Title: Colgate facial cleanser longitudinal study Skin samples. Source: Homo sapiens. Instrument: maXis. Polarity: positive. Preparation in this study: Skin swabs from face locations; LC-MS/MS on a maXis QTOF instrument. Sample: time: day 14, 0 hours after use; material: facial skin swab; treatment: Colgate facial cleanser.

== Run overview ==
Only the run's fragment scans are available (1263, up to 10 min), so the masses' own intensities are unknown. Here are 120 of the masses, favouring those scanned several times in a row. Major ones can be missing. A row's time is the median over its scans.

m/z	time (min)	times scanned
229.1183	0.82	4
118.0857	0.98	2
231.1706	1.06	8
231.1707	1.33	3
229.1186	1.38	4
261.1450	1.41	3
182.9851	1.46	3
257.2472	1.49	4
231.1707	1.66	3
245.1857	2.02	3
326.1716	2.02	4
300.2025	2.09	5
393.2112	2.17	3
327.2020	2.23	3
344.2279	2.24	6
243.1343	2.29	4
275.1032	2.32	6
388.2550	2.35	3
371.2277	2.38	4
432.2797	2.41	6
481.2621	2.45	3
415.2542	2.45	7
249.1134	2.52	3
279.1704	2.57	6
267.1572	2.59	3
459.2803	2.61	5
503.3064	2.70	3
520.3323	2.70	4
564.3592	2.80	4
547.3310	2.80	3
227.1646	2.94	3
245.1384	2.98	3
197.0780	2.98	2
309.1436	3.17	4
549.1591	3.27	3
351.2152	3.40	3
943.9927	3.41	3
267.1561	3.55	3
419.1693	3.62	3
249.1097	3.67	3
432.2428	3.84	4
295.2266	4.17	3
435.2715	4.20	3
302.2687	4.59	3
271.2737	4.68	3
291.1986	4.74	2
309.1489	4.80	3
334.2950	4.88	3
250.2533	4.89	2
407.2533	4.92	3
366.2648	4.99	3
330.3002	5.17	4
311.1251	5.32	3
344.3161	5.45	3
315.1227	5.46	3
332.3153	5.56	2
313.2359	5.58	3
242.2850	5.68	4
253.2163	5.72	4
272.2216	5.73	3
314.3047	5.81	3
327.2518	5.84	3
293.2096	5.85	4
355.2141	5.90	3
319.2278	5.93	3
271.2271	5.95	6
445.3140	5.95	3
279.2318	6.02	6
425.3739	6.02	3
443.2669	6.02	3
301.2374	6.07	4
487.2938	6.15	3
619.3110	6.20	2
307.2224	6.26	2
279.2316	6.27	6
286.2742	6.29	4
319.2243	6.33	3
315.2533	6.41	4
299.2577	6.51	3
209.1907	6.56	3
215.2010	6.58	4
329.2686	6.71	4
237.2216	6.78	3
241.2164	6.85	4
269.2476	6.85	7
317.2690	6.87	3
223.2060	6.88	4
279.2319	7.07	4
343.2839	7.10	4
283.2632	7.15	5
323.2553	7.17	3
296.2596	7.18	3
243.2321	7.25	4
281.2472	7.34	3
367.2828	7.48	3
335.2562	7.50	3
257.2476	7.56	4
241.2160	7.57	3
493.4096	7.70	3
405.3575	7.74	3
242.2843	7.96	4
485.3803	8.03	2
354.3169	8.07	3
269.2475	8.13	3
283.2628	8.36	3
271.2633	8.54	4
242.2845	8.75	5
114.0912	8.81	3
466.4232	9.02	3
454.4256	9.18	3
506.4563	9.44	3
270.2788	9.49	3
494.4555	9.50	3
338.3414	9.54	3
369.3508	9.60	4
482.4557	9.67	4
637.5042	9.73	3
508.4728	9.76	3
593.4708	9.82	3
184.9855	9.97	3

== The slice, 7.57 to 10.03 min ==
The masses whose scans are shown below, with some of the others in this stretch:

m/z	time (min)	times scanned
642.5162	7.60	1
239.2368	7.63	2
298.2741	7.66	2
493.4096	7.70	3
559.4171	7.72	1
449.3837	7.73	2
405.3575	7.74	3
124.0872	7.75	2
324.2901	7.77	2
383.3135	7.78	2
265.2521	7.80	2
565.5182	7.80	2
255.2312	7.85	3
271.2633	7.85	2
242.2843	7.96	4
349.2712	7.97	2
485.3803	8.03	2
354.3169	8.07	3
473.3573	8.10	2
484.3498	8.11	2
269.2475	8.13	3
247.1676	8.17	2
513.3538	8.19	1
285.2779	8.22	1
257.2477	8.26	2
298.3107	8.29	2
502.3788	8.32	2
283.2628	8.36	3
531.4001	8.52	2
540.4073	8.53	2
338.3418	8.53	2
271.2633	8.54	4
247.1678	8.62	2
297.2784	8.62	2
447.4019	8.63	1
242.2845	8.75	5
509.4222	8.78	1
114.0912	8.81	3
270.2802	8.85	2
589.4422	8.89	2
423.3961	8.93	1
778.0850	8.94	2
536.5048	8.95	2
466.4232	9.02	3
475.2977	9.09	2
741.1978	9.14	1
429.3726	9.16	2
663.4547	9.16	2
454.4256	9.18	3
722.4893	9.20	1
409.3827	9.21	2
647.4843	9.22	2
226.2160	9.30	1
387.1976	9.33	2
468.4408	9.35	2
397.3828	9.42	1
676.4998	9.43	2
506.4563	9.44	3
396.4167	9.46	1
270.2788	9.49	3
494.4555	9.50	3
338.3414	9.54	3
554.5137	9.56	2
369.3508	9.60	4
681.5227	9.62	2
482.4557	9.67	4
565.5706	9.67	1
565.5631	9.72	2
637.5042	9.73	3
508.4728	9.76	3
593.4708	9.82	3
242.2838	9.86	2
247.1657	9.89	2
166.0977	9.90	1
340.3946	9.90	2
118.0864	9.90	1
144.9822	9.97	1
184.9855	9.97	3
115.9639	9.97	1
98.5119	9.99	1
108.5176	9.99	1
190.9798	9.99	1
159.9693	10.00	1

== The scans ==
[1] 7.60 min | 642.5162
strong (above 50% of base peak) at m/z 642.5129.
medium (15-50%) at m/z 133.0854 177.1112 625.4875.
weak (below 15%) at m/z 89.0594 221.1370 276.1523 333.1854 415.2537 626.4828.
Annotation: Fragment formulas: 625.4875 C33H69O10+, 221.1370 C10H21O5+, 177.1112 C8H17O4+, 133.0854 C6H13O3+. Ion formula C33H72NO10+; adduct and structure open. Class: Organooxygen compounds.

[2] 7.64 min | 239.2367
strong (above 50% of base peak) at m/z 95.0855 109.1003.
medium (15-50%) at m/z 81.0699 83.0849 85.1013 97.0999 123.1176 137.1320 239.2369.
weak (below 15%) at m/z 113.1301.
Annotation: Fragments: 123.1176 C9H15+, 109.1003 C8H13+, 95.0855 C7H11+. Ion formula C16H31O+; adduct and structure open. Class: Fatty Acyls.

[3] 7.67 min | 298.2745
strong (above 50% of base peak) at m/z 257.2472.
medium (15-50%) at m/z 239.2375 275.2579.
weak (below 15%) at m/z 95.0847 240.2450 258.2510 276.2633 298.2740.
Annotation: Fragments: 257.2472 C16H33O2+, 239.2375 C16H31O+, 95.0847 C7H11+. Ion formula C18H36NO2+; adduct and structure open.

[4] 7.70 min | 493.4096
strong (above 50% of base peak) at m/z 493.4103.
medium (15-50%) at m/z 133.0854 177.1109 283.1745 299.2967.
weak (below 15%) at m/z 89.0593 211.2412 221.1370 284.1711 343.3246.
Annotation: Likely formula C27H56O7 ([M+H]+, ion C27H57O7+). Class: Organooxygen compounds.
Structure candidates for C27H56O7 [M+H]+, most likely first: CCCCCCCCCCCCCCCOCCOCCOCCOCCOCCOCCO 0.45 | CC(C)CCCC(C)CCCC(C)CCOCCOCCOCCOCCOCCOCCO 0.04 | other 0.51

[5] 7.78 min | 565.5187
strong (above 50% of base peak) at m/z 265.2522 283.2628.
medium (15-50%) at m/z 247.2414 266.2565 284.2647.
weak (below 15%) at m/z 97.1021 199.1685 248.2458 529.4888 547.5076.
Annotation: Assigned product ions: 283.2628 C18H35O2+, 265.2522 C18H33O+, 247.2414 C18H31+. Ion formula C36H69O4+; adduct and structure open. Class: Fatty Acyls.

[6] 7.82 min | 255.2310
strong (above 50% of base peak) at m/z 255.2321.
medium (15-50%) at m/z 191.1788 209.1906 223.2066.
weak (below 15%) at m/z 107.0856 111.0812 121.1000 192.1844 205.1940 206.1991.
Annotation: Ion formula C16H31O2+; adduct and structure open. Class: Fatty Acyls.

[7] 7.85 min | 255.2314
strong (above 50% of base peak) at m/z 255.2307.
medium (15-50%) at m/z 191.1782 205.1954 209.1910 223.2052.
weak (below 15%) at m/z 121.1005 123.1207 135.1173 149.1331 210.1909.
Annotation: Ion formula C16H31O2+; adduct and structure open. Class: Fatty Acyls.

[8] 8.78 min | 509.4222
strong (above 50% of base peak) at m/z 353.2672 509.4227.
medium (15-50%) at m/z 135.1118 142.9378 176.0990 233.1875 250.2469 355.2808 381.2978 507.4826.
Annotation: Small ions: 135.1118 C5H15N2O2+.

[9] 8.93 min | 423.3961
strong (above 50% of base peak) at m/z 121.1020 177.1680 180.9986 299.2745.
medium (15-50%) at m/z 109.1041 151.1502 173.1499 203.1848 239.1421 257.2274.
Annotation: Small ions: 121.1020 C9H13+.

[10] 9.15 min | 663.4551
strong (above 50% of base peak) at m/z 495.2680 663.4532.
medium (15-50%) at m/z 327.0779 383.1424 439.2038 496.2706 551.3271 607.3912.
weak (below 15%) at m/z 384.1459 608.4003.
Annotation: Assigned product ions: 551.3271 C34H48O4P+, 495.2680 C30H40O4P+. Level 3: C42H63O4P | [M+H]+ | Tris(2,4-di-tert-butylphenyl)phosphate or isomer | CC(C)(C)c1ccc(OP(=O)(Oc2ccc(C(C)(C)C)cc2C(C)(C)C)Oc2ccc(C(C)(C)C)cc2C(C)(C)C)c(C(C)(C)C)c1. Belongs to Organic acids and derivatives > Organic phosphoric acids and derivatives.

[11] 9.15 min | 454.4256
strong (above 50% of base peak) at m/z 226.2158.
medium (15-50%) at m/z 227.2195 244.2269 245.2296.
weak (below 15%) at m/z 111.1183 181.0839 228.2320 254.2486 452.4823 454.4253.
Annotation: Likely formula C28H55NO3 ([M+H]+, ion C28H56NO3+). Class: Fatty Acyls.
Structure candidates for C28H55NO3 [M+H]+, most likely first: CCCCCCCCCCCCCC(=O)OCCNC(=O)CCCCCCCCCCC (in silico) 0.16 | N-dodecanoyl-N-(2-hydroxyethyl)tetradecanamide, CCCCCCCCCCCCCC(=O)N(CCO)C(=O)CCCCCCCCCCC 0.04 | other 0.80

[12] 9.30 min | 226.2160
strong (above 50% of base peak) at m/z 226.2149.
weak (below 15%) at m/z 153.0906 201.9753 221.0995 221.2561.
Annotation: Tentative composition C14H28NO+. May be an in-source fragment.

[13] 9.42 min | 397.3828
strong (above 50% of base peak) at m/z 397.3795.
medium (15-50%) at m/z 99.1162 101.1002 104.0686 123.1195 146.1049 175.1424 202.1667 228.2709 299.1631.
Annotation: Small ions: 99.1162 C7H15+.

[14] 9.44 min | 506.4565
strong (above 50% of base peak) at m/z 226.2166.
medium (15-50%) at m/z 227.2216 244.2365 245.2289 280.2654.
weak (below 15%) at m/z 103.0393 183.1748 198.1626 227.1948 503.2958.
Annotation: Fragments: 226.2166 C14H28NO+, 183.1748 C12H23O+, 103.0393 C4H7O3+. Likely formula C32H59NO3 ([M+H]+, ion C32H60NO3+).

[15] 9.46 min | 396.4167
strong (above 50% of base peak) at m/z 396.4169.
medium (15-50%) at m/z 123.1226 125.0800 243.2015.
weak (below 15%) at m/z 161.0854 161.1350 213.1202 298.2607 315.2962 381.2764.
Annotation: Tentative composition C26H54NO+. A better scan would help confirm this.

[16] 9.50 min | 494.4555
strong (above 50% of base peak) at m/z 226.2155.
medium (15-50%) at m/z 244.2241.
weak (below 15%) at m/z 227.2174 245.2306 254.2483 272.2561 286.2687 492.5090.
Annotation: Tentative composition C31H60NO3+. A better scan would help confirm this.

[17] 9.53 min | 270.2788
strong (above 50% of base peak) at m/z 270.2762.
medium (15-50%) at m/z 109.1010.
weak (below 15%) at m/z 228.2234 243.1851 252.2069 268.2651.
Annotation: Ion formula C17H36NO+; adduct and structure open.

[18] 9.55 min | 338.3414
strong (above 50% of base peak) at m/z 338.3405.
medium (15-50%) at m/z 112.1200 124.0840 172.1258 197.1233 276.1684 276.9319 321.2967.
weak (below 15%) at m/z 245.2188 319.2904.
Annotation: Tentative composition C22H44NO+. A better scan would help confirm this.

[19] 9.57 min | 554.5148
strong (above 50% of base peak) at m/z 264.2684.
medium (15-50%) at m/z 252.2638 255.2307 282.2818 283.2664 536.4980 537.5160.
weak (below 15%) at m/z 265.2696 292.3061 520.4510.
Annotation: Likely the lipid Cer 34:1;O3 (C34H67NO4, [M+H]+).

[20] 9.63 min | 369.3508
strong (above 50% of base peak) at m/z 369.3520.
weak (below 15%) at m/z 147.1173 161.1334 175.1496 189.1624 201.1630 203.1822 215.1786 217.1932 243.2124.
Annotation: [M+H-H2O]+ of C27H46O: Cholesterol, CC(C)CCCC(C)C1CCC2C3CC=C4CC(O)CCC4(C)C3CCC12C, or an isomer much like it.
Structure candidates for C27H46O [M+H-H2O]+, most likely first: Cholesterol, CC(C)CCCC(C)C1CCC2C3CC=C4CC(O)CCC4(C)C3CCC12C 0.44 | CC(C)CCCC(C)C1CC2C3CC=C4CC(O)CCC4(C)C3CCC2(C)C1 0.09 | CC(CCC(C)(C)C)C1CCC2C3CC=C4CC(O)CCC4(C)C3CCC12C 0.07 | CCCCCCC(C)C1CCC2C3CC=C4CC(O)CCC4(C)C3CCC12C 0.04 | other 0.36

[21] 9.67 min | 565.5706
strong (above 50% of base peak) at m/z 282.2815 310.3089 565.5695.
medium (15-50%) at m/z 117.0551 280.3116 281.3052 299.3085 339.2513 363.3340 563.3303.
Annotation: Ion formula C36H73N2O2+; adduct and structure open. A better scan would help confirm this.

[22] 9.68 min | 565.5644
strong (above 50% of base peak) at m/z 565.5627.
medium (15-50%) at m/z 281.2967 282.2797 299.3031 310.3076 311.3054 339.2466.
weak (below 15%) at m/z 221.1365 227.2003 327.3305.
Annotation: Tentative composition C36H73N2O2+.
Structure candidates for C36H72N2O2 [M+H]+, most likely first: N-[2-(hexadecanoylamino)ethyl]octadecanamide, CCCCCCCCCCCCCCCCCC(=O)NCCNC(=O)CCCCCCCCCCCCCCC 0.32 | N-[4-(hexadecanoylamino)butyl]hexadecanamide, CCCCCCCCCCCCCCCC(=O)NCCCCNC(=O)CCCCCCCCCCCCCCC 0.07 | 2-[2-(octadecanoylamino)ethyl]hexadecanamide, CCCCCCCCCCCCCCCCCC(=O)NCCC(CCCCCCCCCCCCCC)C(N)=O 0.04 | other 0.57

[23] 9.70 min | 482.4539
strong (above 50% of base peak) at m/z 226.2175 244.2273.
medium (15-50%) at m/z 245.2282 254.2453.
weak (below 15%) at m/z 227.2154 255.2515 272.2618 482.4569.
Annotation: Likely formula C30H59NO3 ([M+H]+, ion C30H60NO3+). Class: Fatty Acyls.
Structure candidates for C30H59NO3 [M+H]+, most likely first: CCCCCCCCCCCCCCCC(=O)OCCNC(=O)CCCCCCCCCCC (in silico) 0.16 | other 0.84

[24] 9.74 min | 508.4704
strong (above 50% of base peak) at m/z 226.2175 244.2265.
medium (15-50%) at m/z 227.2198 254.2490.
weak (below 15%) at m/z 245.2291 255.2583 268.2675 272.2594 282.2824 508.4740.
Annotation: Likely the lipid Cer 32:2;O2 (C32H61NO3, [M+H]+).

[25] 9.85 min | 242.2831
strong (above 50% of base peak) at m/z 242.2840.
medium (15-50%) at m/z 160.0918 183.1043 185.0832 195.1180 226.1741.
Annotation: Tentative composition C16H36N+.

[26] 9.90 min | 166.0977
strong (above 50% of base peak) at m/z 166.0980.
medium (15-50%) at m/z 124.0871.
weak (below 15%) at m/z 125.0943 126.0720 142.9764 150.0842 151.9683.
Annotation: Likely formula C8H11N3O ([M+H]+, ion C8H12N3O+). A better scan would help confirm this.

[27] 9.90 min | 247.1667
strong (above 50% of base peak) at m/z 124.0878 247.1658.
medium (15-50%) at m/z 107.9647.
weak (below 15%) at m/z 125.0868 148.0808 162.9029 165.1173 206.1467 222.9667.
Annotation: Ion formula C12H19N6+; adduct and structure open. A better scan would help confirm this.

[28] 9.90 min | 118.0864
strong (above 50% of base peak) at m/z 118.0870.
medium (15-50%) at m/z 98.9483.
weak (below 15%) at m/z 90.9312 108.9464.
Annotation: Tentative composition C5H12NO2+. A better scan would help confirm this.

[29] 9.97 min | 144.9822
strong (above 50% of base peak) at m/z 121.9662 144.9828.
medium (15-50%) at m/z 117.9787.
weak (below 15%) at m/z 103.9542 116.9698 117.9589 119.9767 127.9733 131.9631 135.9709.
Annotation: Reads as inorganic or metal-containing ion.

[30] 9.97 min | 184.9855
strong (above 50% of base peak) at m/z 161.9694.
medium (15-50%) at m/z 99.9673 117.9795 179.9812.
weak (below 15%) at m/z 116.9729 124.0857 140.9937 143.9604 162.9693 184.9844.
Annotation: Reads as inorganic or metal-containing ion.

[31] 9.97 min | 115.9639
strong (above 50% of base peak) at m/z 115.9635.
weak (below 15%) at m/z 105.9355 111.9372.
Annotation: Reads as inorganic or metal-containing ion. A better scan would help confirm this.

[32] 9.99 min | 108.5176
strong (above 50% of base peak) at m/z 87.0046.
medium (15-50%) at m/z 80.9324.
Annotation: Reads as inorganic or metal-containing ion. A better scan would help confirm this.

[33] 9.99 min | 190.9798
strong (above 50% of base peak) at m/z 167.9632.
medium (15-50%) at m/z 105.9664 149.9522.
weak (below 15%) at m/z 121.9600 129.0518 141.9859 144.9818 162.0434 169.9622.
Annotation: Reads as inorganic or metal-containing ion.

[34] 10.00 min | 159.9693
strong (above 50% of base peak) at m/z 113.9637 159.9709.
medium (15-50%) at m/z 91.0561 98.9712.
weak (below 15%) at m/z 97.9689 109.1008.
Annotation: Fragment formulas: 113.9637 C3NO2S+, 97.9689 C3NOS+. Tentative composition C4H2NO4S+.

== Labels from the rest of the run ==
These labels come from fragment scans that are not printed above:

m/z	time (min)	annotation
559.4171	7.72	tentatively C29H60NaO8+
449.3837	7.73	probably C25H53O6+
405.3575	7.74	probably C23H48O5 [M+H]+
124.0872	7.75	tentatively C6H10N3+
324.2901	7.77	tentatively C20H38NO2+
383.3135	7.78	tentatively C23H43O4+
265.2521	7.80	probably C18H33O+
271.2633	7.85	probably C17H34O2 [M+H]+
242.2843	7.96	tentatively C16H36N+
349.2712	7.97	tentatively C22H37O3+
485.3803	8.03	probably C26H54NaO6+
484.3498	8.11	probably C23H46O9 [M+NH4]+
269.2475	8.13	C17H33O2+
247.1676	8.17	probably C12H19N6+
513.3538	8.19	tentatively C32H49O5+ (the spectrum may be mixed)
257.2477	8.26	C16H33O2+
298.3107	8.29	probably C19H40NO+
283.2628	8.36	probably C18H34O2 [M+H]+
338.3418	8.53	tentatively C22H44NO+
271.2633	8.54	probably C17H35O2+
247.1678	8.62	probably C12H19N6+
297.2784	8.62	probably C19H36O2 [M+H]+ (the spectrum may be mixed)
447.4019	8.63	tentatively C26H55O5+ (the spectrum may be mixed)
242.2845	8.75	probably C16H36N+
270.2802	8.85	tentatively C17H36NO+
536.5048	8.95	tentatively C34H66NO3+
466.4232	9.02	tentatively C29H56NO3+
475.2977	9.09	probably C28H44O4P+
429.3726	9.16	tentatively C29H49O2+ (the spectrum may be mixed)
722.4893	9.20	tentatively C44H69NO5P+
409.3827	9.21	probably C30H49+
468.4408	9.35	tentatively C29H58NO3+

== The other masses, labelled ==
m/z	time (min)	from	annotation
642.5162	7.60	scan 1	C33H72NO10+
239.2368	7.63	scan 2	C16H31O+
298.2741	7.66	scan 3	C18H36NO2+
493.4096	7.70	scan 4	probably C27H56O7 [M+H]+
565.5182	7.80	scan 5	C36H69O4+
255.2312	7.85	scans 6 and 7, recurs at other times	C16H31O2+ (perhaps background, or a peak's tail)
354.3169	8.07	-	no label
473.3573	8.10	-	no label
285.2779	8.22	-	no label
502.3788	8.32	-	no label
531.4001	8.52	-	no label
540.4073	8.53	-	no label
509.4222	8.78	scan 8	no label
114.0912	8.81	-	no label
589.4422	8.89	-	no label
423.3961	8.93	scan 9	no label
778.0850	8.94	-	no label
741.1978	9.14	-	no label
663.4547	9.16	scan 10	tentatively Tris(2,4-di-tert-butylphenyl)phosphate or an isomer, C42H63O4P [M+H]+, usually a lab contaminant
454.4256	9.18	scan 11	probably C28H55NO3 [M+H]+
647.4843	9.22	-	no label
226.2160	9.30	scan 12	tentatively C14H28NO+
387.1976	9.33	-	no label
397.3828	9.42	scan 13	no label
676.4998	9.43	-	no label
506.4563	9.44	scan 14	probably C32H59NO3 [M+H]+
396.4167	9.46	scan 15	tentatively C26H54NO+
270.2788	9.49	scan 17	probably C17H36NO+
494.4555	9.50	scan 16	tentatively C31H60NO3+
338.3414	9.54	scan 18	tentatively C22H44NO+
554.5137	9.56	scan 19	likely Cer 34:1;O3, C34H67NO4 [M+H]+
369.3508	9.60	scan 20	Cholesterol or an isomer, C27H46O [M+H-H2O]+
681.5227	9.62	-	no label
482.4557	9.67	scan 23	probably C30H59NO3 [M+H]+
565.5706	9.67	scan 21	probably C36H73N2O2+
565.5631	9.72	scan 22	tentatively C36H73N2O2+
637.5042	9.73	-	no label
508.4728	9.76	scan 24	likely Cer 32:2;O2, C32H61NO3 [M+H]+
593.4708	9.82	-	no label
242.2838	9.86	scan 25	tentatively C16H36N+
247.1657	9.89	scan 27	probably C12H19N6+
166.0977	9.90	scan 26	probably C8H11N3O [M+H]+
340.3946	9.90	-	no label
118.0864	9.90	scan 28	tentatively C5H12NO2+
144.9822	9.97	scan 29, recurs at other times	probably an inorganic or metal-containing ion (perhaps background, or a peak's tail)
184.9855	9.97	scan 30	probably an inorganic or metal-containing ion
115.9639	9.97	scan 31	probably an inorganic or metal-containing ion
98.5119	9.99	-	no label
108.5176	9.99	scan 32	probably an inorganic or metal-containing ion
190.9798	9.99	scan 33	probably an inorganic or metal-containing ion
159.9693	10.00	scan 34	tentatively C4H2NO4S+